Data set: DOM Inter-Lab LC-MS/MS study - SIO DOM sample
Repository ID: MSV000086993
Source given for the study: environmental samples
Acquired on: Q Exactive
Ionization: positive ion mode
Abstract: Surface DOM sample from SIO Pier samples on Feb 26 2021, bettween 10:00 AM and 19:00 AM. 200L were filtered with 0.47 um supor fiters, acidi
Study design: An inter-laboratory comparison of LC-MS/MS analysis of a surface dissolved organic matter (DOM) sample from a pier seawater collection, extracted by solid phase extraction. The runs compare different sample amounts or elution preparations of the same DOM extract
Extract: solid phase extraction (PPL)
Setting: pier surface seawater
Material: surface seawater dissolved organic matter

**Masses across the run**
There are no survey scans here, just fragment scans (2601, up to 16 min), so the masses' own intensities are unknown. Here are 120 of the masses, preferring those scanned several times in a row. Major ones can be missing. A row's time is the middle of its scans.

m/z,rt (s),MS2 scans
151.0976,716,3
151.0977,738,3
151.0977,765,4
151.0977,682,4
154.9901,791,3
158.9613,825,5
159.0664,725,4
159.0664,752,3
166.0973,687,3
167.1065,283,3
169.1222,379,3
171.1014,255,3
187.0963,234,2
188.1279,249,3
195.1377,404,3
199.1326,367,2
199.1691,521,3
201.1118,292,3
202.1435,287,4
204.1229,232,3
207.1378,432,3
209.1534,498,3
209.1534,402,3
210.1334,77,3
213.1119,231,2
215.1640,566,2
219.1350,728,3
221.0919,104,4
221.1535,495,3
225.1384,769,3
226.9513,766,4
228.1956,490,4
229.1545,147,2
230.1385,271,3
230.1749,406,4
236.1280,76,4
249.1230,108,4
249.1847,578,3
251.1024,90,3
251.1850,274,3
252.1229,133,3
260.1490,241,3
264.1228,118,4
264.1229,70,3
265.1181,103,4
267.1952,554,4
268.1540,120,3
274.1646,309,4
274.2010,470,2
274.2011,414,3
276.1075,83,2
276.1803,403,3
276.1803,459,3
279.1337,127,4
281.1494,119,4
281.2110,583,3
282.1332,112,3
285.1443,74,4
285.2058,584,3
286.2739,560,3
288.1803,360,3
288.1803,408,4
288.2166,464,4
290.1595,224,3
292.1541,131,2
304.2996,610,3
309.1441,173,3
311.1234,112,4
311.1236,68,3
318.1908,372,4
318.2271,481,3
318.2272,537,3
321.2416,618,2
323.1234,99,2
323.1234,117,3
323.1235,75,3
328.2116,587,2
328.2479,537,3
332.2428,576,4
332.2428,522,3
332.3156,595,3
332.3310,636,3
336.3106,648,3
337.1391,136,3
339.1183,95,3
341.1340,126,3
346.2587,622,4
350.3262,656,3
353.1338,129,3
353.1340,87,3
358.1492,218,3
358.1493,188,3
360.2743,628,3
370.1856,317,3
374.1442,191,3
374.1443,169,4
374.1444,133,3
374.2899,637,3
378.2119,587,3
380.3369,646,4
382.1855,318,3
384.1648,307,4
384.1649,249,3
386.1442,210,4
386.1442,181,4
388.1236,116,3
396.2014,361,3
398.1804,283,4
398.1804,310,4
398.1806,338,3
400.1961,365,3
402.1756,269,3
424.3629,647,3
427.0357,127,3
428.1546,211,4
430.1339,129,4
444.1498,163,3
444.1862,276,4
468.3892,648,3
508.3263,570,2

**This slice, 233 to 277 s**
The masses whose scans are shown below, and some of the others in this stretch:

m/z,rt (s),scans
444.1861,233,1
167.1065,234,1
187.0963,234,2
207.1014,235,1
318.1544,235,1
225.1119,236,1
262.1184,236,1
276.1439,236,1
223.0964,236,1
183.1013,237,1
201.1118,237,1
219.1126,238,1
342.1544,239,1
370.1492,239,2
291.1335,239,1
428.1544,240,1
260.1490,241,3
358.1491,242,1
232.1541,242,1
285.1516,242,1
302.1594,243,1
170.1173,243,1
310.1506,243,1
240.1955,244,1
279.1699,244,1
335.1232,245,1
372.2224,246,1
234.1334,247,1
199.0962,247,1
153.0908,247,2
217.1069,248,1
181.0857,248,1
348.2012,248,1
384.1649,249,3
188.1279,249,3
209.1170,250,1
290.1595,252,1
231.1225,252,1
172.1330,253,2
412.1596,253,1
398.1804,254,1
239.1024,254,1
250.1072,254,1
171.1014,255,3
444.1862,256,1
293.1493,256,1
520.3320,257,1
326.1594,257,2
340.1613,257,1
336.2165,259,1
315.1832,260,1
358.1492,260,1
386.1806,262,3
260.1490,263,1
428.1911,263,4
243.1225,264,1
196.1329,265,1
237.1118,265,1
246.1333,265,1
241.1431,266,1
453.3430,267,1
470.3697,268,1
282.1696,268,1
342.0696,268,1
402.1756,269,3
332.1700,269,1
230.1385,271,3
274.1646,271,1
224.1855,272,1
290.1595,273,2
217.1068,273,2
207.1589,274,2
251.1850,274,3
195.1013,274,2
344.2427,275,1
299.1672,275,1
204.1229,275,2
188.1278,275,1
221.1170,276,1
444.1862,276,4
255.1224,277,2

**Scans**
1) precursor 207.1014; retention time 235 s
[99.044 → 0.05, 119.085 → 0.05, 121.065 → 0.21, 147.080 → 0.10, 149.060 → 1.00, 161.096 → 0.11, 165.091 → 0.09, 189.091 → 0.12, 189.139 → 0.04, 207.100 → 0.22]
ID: Composition C12H15O3+; not identified further.
Assigned peaks:
- 207.100 = C12H15O3+ precursor
- 189.091 = C12H13O2+ (H2O lost)
- 165.091 = C10H13O2+ (C2H2O lost)
- 161.096 = C11H13O+ (CH2O2 lost)
- 149.060 = C9H9O2+ (C3H6O lost)
- 147.080 = C10H11O+ (C2H4O2 lost)
- 121.065 = C8H9O+ (C4H6O2 lost)
- 119.085 = C9H11+ (C3H4O3 lost)
- 99.044 = C5H7O2+ (C7H8O lost)

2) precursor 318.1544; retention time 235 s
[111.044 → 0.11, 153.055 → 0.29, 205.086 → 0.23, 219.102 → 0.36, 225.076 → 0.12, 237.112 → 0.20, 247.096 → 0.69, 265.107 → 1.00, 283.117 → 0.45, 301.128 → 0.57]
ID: Likely formula C14H20O7 ([M+NH4]+, ion C14H24NO7+).
Assigned peaks:
- 301.128 = C14H21O7+ (NH3 lost)
- 283.117 = C14H19O6+ (H2O + NH3 lost)
- 265.107 = C14H17O5+ (2 H2O + NH3 lost)
- 247.096 = C14H15O4+
- 237.112 = C13H17O4+
- 225.076 = C11H13O5+
- 219.102 = C13H15O3+
- 205.086 = C12H13O3+
- 153.055 = C8H9O3+ (C6H15NO4 lost)
- 111.044 = C6H7O2+

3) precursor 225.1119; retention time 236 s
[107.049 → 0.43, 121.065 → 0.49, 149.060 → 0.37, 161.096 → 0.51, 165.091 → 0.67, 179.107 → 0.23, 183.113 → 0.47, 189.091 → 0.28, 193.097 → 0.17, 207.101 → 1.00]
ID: Composition C12H17O4+; not identified further.
Assigned peaks:
- 207.101 = C12H15O3+ (H2O lost)
- 189.091 = C12H13O2+ (2 H2O lost)
- 179.107 = C11H15O2+ (CH2O2 lost)
- 165.091 = C10H13O2+ (C2H4O2 lost)
- 161.096 = C11H13O+ (CH2O2 + H2O lost)
- 149.060 = C9H9O2+ (C3H8O2 lost)
- 121.065 = C8H9O+ (C4H8O3 lost)
- 107.049 = C7H7O+ (C5H10O3 lost)

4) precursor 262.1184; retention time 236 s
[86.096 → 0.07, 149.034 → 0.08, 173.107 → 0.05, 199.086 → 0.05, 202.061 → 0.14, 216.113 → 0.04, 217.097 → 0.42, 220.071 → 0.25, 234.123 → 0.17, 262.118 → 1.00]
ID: C13H15N3O3, seen as [M+H]+. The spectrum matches Imazapyr, C1(c2ncccc2C(=O)O)=NC(C)(C(C)C)C(=O)N1 (MSI level 2). A positional isomer or stereoisomer could give the same spectrum.
Assigned peaks:
- 262.118 = C13H16N3O3+ precursor
- 234.123 = C12H16N3O2+ (CO lost)
- 220.071 = C10H10N3O3+ (C3H6 lost)
- 217.097 = C12H13N2O2+ (CH3NO lost)
- 216.113 = C12H14N3O+ (CH2O2 lost)
- 202.061 = C10H8N3O2+ (C3H8O lost)
- 199.086 = C12H11N2O+ (CH5NO2 lost)
- 173.107 = C11H13N2+ (C2H3NO3 lost)
- 149.034 = C7H5N2O2+ (C6H11NO lost)
- 86.096 = C5H12N+ (C8H4N2O3 lost)

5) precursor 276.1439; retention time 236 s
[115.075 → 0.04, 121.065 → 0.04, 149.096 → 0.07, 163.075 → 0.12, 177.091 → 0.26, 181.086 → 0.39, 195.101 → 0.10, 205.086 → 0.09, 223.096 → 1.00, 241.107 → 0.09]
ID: Likely formula C12H18O6 ([M+NH4]+, ion C12H22NO6+).
Assigned peaks:
- 241.107 = C12H17O5+ (H2O + NH3 lost)
- 223.096 = C12H15O4+ (2 H2O + NH3 lost)
- 205.086 = C12H13O3+
- 195.101 = C11H15O3+
- 181.086 = C10H13O3+
- 177.091 = C11H13O2+
- 163.075 = C10H11O2+
- 149.096 = C10H13O+
- 121.065 = C8H9O+
- 115.075 = C6H11O2+ (C6H11NO4 lost)

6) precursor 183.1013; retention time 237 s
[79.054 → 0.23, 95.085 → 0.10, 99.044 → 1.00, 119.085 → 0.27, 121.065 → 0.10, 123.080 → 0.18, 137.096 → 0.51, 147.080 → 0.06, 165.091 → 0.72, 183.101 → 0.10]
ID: Composition C10H15O3+; not identified further.
Assigned peaks:
- 183.101 = C10H15O3+ precursor
- 165.091 = C10H13O2+ (H2O lost)
- 147.080 = C10H11O+ (2 H2O lost)
- 137.096 = C9H13O+ (CH2O2 lost)
- 121.065 = C8H9O+ (C2H6O2 lost)
- 119.085 = C9H11+ (CH2O2 + H2O lost)
- 99.044 = C5H7O2+ (C5H8O lost)
- 95.085 = C7H11+ (C3H4O3 lost)
- 79.054 = C6H7+ (C4H8O3 lost)

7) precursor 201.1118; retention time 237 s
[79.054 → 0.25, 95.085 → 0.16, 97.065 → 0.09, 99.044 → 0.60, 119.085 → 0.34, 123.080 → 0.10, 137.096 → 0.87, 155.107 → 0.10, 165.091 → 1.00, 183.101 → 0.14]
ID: Composition C10H17O4+; not identified further.
Assigned peaks:
- 183.101 = C10H15O3+ (H2O lost)
- 165.091 = C10H13O2+ (2 H2O lost)
- 155.107 = C9H15O2+ (CH2O2 lost)
- 137.096 = C9H13O+ (CH2O2 + H2O lost)
- 119.085 = C9H11+
- 99.044 = C5H7O2+ (C5H10O2 lost)
- 97.065 = C6H9O+ (C4H8O3 lost)
- 95.085 = C7H11+ (C3H6O4 lost)
- 79.054 = C6H7+ (C4H10O4 lost)

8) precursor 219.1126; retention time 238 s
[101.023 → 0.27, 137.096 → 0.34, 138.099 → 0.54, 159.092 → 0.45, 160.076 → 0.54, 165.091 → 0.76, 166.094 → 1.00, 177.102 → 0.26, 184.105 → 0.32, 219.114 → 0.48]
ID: Likely formula C12H14N2O2 ([M+H]+, ion C12H15N2O2+).
Assigned peaks:
- 219.114 = C12H15N2O2+ precursor
- 177.102 = C10H13N2O+ (C2H2O lost)
- 165.091 = C10H13O2+ (C2H2N2 lost)
- 160.076 = C10H10NO+ (C2H5NO lost)
- 159.092 = C10H11N2+ (C2H4O2 lost)
- 137.096 = C9H13O+ (C3H2N2O lost)

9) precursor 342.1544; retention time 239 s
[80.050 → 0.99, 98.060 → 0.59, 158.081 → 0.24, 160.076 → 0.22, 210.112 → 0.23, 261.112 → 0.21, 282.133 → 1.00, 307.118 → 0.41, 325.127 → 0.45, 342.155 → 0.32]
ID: Composition C16H24NO7+; not identified further.
Assigned peaks:
- 342.155 = C16H24NO7+ precursor
- 325.127 = C16H21O7+ (NH3 lost)
- 307.118 = C16H19O6+ (H2O + NH3 lost)
- 282.133 = C14H20NO5+ (C2H4O2 lost)
- 261.112 = C15H17O4+
- 210.112 = C11H16NO3+ (C5H8O4 lost)
- 160.076 = C10H10NO+ (C6H14O6 lost)
- 158.081 = C7H12NO3+ (C9H12O4 lost)
- 98.060 = C5H8NO+
- 80.050 = C5H6N+

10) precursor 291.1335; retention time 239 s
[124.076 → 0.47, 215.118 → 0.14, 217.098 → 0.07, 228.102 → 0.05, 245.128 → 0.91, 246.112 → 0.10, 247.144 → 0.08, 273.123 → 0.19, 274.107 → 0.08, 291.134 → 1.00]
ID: Composition C15H19N2O4+; not identified further.
Assigned peaks:
- 291.134 = C15H19N2O4+ precursor
- 274.107 = C15H16NO4+ (NH3 lost)
- 273.123 = C15H17N2O3+ (H2O lost)
- 247.144 = C14H19N2O2+ (CO2 lost)
- 246.112 = C14H16NO3+ (CH3NO lost)
- 245.128 = C14H17N2O2+ (CH2O2 lost)
- 228.102 = C14H14NO2+ (CH5NO2 lost)
- 217.098 = C12H13N2O2+ (C3H6O2 lost)
- 215.118 = C13H15N2O+ (C2H4O3 lost)
- 124.076 = C7H10NO+ (C8H9NO3 lost)

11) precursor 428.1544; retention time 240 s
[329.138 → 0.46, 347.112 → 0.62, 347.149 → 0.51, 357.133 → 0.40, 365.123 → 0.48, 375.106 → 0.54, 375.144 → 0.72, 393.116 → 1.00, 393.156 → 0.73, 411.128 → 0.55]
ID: Likely formula C19H22O10 ([M+NH4]+, ion C19H26NO10+).
Assigned peaks:
- 411.128 = C19H23O10+ (NH3 lost)
- 365.123 = C18H21O8+ (CH5NO2 lost)
- 347.112 = C18H19O7+

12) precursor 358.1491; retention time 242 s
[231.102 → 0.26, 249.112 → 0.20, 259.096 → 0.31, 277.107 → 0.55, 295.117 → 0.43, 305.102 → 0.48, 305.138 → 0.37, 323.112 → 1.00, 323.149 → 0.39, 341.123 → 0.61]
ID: Composition C16H24NO8+; not identified further.
Assigned peaks:
- 341.123 = C16H21O8+ (NH3 lost)
- 323.112 = C16H19O7+ (H2O + NH3 lost)
- 305.102 = C16H17O6+ (2 H2O + NH3 lost)
- 295.117 = C15H19O6+ (CH5NO2 lost)
- 277.107 = C15H17O5+
- 259.096 = C15H15O4+
- 249.112 = C14H17O4+ (C2H7NO4 lost)
- 231.102 = C14H15O3+

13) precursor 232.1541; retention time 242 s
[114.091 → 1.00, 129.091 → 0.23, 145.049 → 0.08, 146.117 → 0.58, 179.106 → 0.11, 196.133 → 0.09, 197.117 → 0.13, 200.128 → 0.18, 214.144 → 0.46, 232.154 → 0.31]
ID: Composition C11H22NO4+; not identified further.
Assigned peaks:
- 232.154 = C11H22NO4+ precursor
- 214.144 = C11H20NO3+ (H2O lost)
- 200.128 = C10H18NO3+ (CH4O lost)
- 197.117 = C11H17O3+ (H2O + NH3 lost)
- 196.133 = C11H18NO2+ (2 H2O lost)
- 179.106 = C11H15O2+ (2 H2O + NH3 lost)
- 146.117 = C7H16NO2+ (C4H6O2 lost)
- 145.049 = C6H9O4+ (C5H13N lost)
- 129.091 = C7H13O2+ (C4H9NO2 lost)
- 114.091 = C6H12NO+ (C5H10O3 lost)

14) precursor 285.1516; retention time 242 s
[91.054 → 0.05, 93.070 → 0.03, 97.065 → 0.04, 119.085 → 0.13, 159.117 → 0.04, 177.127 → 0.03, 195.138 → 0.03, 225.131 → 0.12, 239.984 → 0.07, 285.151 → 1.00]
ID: Tentative composition C15H25O3S+.
Assigned peaks:
- 285.151 = C15H25O3S+ precursor
- 225.131 = C13H21OS+ (C2H4O2 lost)
- 195.138 = C12H19O2+ (C3H6OS lost)
- 177.127 = C12H17O+ (C3H8O2S lost)
- 159.117 = C12H15+
- 119.085 = C9H11+ (C6H14O3S lost)
- 97.065 = C6H9O+ (C9H16O2S lost)
- 93.070 = C7H9+ (C8H16O3S lost)
- 91.054 = C7H7+ (C8H18O3S lost)

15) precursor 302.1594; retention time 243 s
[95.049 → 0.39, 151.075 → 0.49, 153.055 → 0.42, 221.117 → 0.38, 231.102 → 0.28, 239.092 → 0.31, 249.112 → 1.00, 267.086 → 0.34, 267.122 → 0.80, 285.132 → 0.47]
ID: Likely formula C14H20O6 ([M+NH4]+, ion C14H24NO6+).
Assigned peaks:
- 267.122 = C14H19O5+ (H2O + NH3 lost)
- 249.112 = C14H17O4+ (2 H2O + NH3 lost)
- 239.092 = C12H15O5+
- 231.102 = C14H15O3+
- 221.117 = C13H17O3+
- 153.055 = C8H9O3+ (C6H15NO3 lost)
- 151.075 = C9H11O2+ (C5H13NO4 lost)
- 95.049 = C6H7O+

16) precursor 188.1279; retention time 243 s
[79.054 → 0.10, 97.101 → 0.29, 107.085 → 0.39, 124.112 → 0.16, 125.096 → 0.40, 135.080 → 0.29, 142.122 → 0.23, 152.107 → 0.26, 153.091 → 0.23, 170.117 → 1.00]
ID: [M+H]+ of C9H17NO3; best candidate, uncertain: 9-amino-9-oxononanoic acid, NC(=O)CCCCCCCC(=O)O. Likely class: Fatty Acyls.
Assigned peaks:
- 170.117 = C9H16NO2+ (H2O lost)
- 153.091 = C9H13O2+ (H2O + NH3 lost)
- 152.107 = C9H14NO+ (2 H2O lost)
- 142.122 = C8H16NO+ (CH2O2 lost)
- 135.080 = C9H11O+ (2 H2O + NH3 lost)
- 125.096 = C8H13O+ (CH5NO2 lost)
- 124.112 = C8H14N+ (CH2O2 + H2O lost)
- 107.085 = C8H11+
- 97.101 = C7H13+ (C2H5NO3 lost)
- 79.054 = C6H7+
Ranked candidates for C9H17NO3 [M+H]+:
- 9-amino-9-oxononanoic acid, NC(=O)CCCCCCCC(=O)O (0.53)
- 8-amino-7-oxononanoic acid, CC(N)C(=O)CCCCCC(=O)O (0.07)
- 8-amino-2-methyl-8-oxooctanoic acid, CC(CCCCCC(N)=O)C(=O)O (0.05)
- other (0.35)

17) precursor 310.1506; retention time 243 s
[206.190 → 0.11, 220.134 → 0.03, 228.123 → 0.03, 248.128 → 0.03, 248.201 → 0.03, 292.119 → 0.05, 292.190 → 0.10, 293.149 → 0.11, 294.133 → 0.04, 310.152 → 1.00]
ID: Unknown.

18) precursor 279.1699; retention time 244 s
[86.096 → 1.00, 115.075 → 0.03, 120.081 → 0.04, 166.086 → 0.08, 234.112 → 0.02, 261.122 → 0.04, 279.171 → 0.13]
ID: [M+H]+ of C15H22N2O3; a weak lead is H-Leu-Phe-OH, CC(C)CC(N)C(=O)NC(Cc1ccccc1)C(=O)O or something close to it. Likely class: Carboxylic acids and derivatives.
Assigned peaks:
- 279.171 = C15H23N2O3+ precursor
- 166.086 = C9H12NO2+ (C6H11NO lost)
- 120.081 = C8H10N+ (C7H13NO3 lost)
- 86.096 = C5H12N+ (C10H11NO3 lost)
Ranked candidates for C15H22N2O3 [M+H]+:
- H-Leu-Phe-OH, CC(C)CC(N)C(=O)NC(Cc1ccccc1)C(=O)O (0.27)
- H-Ile-Phe, CCC(C)C(N)C(=O)NC(Cc1ccccc1)C(=O)O (0.07)
- other (0.66)

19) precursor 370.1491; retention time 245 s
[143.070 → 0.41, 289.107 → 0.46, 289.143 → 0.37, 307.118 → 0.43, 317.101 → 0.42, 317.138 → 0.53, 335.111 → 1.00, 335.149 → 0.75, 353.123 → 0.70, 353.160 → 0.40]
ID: Likely formula C17H20O8 ([M+NH4]+, ion C17H24NO8+).
Assigned peaks:
- 353.123 = C17H21O8+ (NH3 lost)
- 317.101 = C17H17O6+ (2 H2O + NH3 lost)
- 307.118 = C16H19O6+ (CH5NO2 lost)
- 289.107 = C16H17O5+
- 143.070 = C7H11O3+

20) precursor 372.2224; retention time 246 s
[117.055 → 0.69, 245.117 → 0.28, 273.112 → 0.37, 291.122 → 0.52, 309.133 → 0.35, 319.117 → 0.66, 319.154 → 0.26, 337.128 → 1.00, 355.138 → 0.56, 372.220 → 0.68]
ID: Low-mass fragments fit 117.055 C5H9O3+.

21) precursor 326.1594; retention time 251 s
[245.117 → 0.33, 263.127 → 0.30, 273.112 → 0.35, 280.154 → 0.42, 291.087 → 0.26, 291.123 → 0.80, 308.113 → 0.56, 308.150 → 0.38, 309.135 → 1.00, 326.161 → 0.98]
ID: Composition C16H24NO6+; not identified further.
Assigned peaks:
- 326.161 = C16H24NO6+ precursor
- 308.150 = C16H22NO5+ (H2O lost)
- 291.123 = C16H19O5+ (H2O + NH3 lost)
- 280.154 = C15H22NO4+ (CH2O2 lost)
- 273.112 = C16H17O4+ (2 H2O + NH3 lost)
- 263.127 = C15H19O4+ (CH5NO2 lost)
- 245.117 = C15H17O3+

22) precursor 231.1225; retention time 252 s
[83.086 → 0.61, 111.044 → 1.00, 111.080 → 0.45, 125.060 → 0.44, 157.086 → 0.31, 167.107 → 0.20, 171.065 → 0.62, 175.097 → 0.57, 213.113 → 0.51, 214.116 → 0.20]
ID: Neutral losses: H2O to 213.113, CH2O2 + H2O to 167.107. Low-mass fragments fit 171.065 C8H11O4+, 167.107 C10H15O2+, 157.086 C8H13O3+, 125.060 C7H9O2+, 111.080 C7H11O+, 111.044 C6H7O2+, 83.086 C6H11+.

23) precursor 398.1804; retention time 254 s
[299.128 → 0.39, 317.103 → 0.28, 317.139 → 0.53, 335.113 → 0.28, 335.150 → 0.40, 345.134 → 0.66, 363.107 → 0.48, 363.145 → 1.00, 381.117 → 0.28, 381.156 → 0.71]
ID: Likely formula C19H24O8 ([M+NH4]+, ion C19H28NO8+).
Assigned peaks:
- 345.134 = C19H21O6+ (2 H2O + NH3 lost)
- 335.113 = C17H19O7+
- 317.139 = C18H21O5+
- 317.103 = C17H17O6+
- 299.128 = C18H19O4+

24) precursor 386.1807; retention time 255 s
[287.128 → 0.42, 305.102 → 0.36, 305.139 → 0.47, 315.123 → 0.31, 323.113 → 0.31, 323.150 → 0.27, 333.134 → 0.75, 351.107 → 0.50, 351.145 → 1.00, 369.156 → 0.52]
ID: Likely formula C18H24O8 ([M+NH4]+, ion C18H28NO8+).
Assigned peaks:
- 333.134 = C18H21O6+ (2 H2O + NH3 lost)
- 323.150 = C17H23O6+ (CH5NO2 lost)
- 323.113 = C16H19O7+
- 315.123 = C18H19O5+
- 305.139 = C17H21O5+
- 305.102 = C16H17O6+
- 287.128 = C17H19O4+

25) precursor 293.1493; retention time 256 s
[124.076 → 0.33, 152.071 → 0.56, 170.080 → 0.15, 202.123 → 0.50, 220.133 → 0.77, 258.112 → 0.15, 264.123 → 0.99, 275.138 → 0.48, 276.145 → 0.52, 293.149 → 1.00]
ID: Likely formula C15H20N2O4 ([M+H]+, ion C15H21N2O4+). This scan alone may not settle the call.
Assigned peaks:
- 293.149 = C15H21N2O4+ precursor
- 264.123 = C14H18NO4+ (CH3N lost)
- 258.112 = C15H16NO3+ (H2O + NH3 lost)
- 220.133 = C13H18NO2+ (C2H3NO2 lost)
- 202.123 = C13H16NO+ (C2H5NO3 lost)
- 170.080 = C8H12NO3+ (C7H9NO lost)
- 152.071 = C8H10NO2+ (C7H11NO2 lost)
- 124.076 = C7H10NO+ (C8H11NO3 lost)

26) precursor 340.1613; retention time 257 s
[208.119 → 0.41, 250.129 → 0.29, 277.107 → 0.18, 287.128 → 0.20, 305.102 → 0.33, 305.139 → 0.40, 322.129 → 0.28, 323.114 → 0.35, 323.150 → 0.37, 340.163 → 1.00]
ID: Neutral losses: C5H8O4 to 208.119.

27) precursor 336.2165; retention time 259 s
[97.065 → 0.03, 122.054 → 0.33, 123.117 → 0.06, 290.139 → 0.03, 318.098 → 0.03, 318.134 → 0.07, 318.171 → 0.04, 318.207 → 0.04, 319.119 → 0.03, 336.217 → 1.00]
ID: Neutral losses: H2O to 318.207. Low-mass fragments fit 123.117 C9H15+, 97.065 C6H9O+.

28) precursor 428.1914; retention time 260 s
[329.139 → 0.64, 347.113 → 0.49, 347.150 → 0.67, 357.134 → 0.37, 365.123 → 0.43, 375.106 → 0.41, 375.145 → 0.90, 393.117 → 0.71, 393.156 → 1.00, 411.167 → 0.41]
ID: Likely formula C20H26O9 ([M+NH4]+, ion C20H30NO9+).

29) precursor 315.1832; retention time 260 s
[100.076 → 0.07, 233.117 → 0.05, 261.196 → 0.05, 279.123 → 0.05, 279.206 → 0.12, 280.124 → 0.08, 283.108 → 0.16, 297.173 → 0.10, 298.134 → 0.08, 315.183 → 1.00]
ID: Neutral losses: H2O to 297.173, HCl to 279.206. Low-mass fragments fit 100.076 C5H10NO+.

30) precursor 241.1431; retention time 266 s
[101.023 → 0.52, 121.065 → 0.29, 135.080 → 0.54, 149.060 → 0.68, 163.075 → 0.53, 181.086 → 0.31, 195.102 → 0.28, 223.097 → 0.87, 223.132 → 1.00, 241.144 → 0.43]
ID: Neutral losses: H2O to 223.132, C2H6O to 195.102. Low-mass fragments fit 135.080 C9H11O+, 121.065 C8H9O+, 101.023 C4H5O3+.

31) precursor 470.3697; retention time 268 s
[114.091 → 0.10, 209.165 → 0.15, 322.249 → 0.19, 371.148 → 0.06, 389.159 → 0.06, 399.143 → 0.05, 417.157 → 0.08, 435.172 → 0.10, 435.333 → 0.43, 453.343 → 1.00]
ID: [M+NH4]+ of C24H44N4O4; best candidate, uncertain: O=C1CCCCCNC(=O)CCCCCNC(=O)CCCCCNC(=O)CCCCCN1.
Assigned peaks:
- 453.343 = C24H45N4O4+ (NH3 lost)
- 435.333 = C24H43N4O3+ (H2O + NH3 lost)
- 322.249 = C18H32N3O2+ (C6H16N2O2 lost)
- 209.165 = C12H21N2O+
- 114.091 = C6H12NO+
Ranked candidates for C24H44N4O4 [M+NH4]+:
- O=C1CCCCCNC(=O)CCCCCNC(=O)CCCCCNC(=O)CCCCCN1 (0.59)
- other (0.41)

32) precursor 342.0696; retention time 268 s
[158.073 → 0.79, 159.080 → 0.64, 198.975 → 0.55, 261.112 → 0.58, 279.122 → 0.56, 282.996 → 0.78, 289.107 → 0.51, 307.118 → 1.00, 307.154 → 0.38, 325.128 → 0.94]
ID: Probably not a sample metabolite as such: calcium adduct ion, CaC9H20NO10+.

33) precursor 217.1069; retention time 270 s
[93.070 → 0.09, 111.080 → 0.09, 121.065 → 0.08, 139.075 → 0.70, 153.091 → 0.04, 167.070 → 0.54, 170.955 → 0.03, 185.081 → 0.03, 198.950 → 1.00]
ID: Likely formula C10H16O5 ([M+H]+, ion C10H17O5+).
Assigned peaks:
- 167.070 = C9H11O3+
- 153.091 = C9H13O2+ (CH2O2 + H2O lost)
- 139.075 = C8H11O2+ (C2H6O3 lost)
- 121.065 = C8H9O+
- 111.080 = C7H11O+ (C3H6O4 lost)
- 93.070 = C7H9+ (C3H8O5 lost)

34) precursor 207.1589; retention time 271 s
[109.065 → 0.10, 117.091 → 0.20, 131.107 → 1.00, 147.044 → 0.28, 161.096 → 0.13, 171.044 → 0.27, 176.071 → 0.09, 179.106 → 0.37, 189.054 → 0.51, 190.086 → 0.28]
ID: Likely formula C10H22O4 ([M+H]+, ion C10H23O4+).

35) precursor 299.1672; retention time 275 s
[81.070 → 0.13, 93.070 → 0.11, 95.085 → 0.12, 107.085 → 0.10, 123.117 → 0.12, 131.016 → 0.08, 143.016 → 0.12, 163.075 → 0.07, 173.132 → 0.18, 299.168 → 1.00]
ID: Tentative composition C16H27O3S+.
Assigned peaks:
- 299.168 = C16H27O3S+ precursor
- 173.132 = C13H17+
- 163.075 = C10H11O2+
- 143.016 = C6H7O2S+ (C10H20O lost)
- 131.016 = C5H7O2S+ (C11H20O lost)
- 123.117 = C9H15+ (C7H12O3S lost)
- 107.085 = C8H11+ (C8H16O3S lost)
- 95.085 = C7H11+
- 93.070 = C7H9+
- 81.070 = C6H9+

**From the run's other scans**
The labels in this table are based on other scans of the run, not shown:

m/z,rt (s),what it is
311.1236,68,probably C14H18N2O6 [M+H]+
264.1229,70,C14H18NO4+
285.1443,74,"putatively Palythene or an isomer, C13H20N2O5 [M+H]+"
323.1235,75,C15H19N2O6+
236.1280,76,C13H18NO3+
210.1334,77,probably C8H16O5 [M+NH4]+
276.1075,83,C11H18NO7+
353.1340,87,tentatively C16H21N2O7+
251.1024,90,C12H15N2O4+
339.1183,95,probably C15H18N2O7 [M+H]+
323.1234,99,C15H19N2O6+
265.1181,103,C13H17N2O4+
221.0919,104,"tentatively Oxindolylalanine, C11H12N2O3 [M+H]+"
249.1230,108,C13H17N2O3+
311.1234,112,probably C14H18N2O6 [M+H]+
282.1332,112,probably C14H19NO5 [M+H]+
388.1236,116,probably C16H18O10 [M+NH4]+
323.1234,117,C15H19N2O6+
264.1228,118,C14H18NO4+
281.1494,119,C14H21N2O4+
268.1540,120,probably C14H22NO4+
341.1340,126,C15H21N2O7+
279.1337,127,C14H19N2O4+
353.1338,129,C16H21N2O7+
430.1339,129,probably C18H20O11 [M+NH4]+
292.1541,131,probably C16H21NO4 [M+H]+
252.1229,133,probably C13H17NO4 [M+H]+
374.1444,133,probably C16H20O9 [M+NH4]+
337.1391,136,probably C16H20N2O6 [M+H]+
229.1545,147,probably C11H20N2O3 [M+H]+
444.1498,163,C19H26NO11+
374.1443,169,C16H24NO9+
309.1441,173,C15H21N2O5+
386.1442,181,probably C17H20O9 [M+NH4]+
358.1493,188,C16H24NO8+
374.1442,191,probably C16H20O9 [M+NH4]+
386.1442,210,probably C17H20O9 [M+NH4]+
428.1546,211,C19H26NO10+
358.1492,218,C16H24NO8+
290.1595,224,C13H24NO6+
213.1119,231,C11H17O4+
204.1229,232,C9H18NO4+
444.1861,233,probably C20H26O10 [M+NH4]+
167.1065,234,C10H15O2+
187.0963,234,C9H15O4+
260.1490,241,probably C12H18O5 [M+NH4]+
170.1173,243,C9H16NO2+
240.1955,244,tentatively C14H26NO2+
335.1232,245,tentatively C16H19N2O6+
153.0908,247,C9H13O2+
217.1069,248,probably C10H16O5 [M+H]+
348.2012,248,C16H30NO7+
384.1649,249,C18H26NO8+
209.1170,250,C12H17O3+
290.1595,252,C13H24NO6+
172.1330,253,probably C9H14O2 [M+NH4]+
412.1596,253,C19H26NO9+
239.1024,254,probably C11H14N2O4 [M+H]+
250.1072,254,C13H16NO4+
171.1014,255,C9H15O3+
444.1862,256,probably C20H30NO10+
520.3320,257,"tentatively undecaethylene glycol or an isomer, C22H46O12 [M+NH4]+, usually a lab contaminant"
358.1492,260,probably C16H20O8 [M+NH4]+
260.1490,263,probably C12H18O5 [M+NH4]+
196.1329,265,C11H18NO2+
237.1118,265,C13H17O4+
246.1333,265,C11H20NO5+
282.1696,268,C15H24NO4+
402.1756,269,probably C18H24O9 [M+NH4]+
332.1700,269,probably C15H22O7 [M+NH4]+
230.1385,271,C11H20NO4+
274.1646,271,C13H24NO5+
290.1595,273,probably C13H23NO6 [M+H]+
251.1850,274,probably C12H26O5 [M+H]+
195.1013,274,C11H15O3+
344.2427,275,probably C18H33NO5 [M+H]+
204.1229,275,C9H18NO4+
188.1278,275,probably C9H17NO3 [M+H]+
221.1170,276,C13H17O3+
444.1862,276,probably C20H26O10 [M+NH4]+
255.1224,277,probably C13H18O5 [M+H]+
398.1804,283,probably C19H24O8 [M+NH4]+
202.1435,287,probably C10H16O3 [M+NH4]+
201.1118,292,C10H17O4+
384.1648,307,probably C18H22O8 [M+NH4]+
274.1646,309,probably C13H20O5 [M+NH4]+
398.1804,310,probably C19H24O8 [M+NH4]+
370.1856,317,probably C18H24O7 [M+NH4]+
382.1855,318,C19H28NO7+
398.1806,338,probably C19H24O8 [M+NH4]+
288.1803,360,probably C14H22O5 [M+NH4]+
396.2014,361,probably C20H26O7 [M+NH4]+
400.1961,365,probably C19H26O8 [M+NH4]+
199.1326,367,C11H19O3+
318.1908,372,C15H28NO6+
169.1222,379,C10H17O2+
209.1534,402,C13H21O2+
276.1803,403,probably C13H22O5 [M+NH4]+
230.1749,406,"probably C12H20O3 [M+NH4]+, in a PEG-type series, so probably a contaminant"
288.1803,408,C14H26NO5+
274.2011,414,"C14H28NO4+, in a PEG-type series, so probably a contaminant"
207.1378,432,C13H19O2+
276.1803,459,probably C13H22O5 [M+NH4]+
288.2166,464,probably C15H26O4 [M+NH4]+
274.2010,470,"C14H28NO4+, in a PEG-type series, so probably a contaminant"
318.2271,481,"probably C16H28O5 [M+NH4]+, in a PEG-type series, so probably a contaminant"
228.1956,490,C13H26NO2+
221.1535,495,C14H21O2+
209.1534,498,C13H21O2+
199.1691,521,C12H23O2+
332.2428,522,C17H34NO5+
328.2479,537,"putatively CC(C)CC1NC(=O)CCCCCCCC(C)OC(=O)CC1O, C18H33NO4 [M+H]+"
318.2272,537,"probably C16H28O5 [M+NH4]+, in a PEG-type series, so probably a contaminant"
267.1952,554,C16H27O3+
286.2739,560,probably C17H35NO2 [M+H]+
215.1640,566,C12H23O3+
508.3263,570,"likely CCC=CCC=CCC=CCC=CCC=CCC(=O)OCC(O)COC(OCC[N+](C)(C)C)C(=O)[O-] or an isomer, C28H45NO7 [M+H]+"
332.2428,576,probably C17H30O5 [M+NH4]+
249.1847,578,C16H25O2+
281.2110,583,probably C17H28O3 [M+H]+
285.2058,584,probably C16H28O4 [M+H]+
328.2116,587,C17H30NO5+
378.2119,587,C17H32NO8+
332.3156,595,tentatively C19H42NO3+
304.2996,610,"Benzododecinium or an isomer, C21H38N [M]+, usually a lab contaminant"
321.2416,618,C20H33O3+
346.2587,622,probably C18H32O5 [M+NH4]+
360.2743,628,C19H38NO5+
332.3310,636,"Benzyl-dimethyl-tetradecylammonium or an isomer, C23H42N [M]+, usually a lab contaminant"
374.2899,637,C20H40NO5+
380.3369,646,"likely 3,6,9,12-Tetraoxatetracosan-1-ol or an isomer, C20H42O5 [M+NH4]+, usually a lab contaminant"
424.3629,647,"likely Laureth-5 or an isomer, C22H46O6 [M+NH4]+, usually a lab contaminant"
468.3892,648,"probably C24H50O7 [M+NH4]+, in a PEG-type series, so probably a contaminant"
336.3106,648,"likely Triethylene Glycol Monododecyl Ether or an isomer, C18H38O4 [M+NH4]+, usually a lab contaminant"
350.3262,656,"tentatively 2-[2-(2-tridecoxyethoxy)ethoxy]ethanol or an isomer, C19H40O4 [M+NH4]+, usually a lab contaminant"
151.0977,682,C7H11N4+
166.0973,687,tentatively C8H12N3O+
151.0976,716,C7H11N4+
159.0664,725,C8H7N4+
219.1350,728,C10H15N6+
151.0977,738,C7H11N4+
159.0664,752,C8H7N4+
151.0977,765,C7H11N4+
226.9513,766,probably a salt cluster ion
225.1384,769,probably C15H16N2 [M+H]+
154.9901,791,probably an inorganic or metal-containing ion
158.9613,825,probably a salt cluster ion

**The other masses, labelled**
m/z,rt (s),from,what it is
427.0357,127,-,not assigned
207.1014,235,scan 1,C12H15O3+
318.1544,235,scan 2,probably C14H20O7 [M+NH4]+
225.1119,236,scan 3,C12H17O4+
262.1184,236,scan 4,"putatively Imazapyr, C13H15N3O3 [M+H]+"
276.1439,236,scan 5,probably C12H18O6 [M+NH4]+
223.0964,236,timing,probably [M+H-2H2O]+ of the molecule that gives 276.1439 (C12H18O6)
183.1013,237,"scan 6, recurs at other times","C10H15O3+ (perhaps background, or a peak's tail)"
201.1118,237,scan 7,C10H17O4+
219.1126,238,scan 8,probably C12H14N2O2 [M+H]+
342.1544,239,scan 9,C16H24NO7+
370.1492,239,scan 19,probably C17H20O8 [M+NH4]+
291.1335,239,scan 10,C15H19N2O4+
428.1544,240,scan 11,probably C19H22O10 [M+NH4]+
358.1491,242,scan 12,C16H24NO8+
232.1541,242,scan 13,C11H22NO4+
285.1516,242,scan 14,tentatively C15H25O3S+
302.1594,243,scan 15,probably C14H20O6 [M+NH4]+
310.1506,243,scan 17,not assigned
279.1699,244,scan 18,"tentatively H-Leu-Phe-OH or an isomer, C15H22N2O3 [M+H]+"
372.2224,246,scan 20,not assigned
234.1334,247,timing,probably [M+NH4]+ of the molecule that gives 217.1069 (C10H16O5)
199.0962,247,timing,probably [M+H-H2O]+ of the molecule that gives 217.1069 (C10H16O5)
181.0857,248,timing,probably [M+H-2H2O]+ of the molecule that gives 217.1069 (C10H16O5)
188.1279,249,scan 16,"tentatively 9-amino-9-oxononanoic acid, C9H17NO3 [M+H]+"
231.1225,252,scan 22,not assigned
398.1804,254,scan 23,probably C19H24O8 [M+NH4]+
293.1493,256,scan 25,probably C15H20N2O4 [M+H]+
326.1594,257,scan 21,C16H24NO6+
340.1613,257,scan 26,not assigned
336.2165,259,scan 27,not assigned
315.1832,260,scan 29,not assigned
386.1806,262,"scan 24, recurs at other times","probably C18H24O8 [M+NH4]+ (perhaps background, or a peak's tail)"
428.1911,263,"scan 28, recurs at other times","probably C20H26O9 [M+NH4]+ (perhaps background, or a peak's tail)"
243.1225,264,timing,probably [M+H]+ of the molecule that gives 260.1490 (C12H18O5)
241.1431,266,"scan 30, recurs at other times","not assigned (perhaps background, or a peak's tail)"
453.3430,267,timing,"probably [M+H]+ of the molecule that gives 470.3697 (tentatively O=C1CCCCCNC(=O)CCCCCNC(=O)CCCCCNC(=O)CCCCCN1), usually a lab contaminant"
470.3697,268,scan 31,"tentatively O=C1CCCCCNC(=O)CCCCCNC(=O)CCCCCNC(=O)CCCCCN1, C24H44N4O4 [M+NH4]+, usually a lab contaminant"
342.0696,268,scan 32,probably a calcium adduct ion
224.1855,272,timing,probably [M+NH4]+ of the molecule that gives 207.1589 (C10H22O4)
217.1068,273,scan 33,probably C10H16O5 [M+H]+
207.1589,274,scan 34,probably C10H22O4 [M+H]+
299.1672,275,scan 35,tentatively C16H27O3S+
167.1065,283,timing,probably [M+H-H2O]+ of the molecule that gives 202.1435 (C10H16O3)
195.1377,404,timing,"probably [M+H-H2O]+ of the molecule that gives 230.1749 (C12H20O3), in a PEG-type series, so probably a contaminant"

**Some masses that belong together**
- At 236 s, 2 masses probably come from one molecule, C12H18O6: 276.1439 [M+NH4]+ and 223.0964 [M+H-2H2O]+.
- At 248 s, 4 masses probably come from one molecule, C10H16O5: 217.1069 [M+H]+, 234.1334 [M+NH4]+, 199.0962 [M+H-H2O]+ and 181.0857 [M+H-2H2O]+.
- At 263 s, 2 masses probably come from one molecule, C12H18O5: 260.1490 [M+NH4]+ and 243.1225 [M+H]+.
- At 268 s, 2 masses probably come from one molecule, tentatively O=C1CCCCCNC(=O)CCCCCNC(=O)CCCCCNC(=O)CCCCCN1 (C24H44N4O4), usually a lab contaminant: 470.3697 [M+NH4]+ and 453.3430 [M+H]+.
- At 274 s, 2 masses probably come from one molecule, C10H22O4: 207.1589 [M+H]+ and 224.1855 [M+NH4]+.
- At 287 s, 2 masses probably come from one molecule, C10H16O3: 202.1435 [M+NH4]+ and 167.1065 [M+H-H2O]+.
- At 406 s, 2 masses probably come from one molecule, C12H20O3, in a PEG-type series, so probably a contaminant: 230.1749 [M+NH4]+ and 195.1377 [M+H-H2O]+.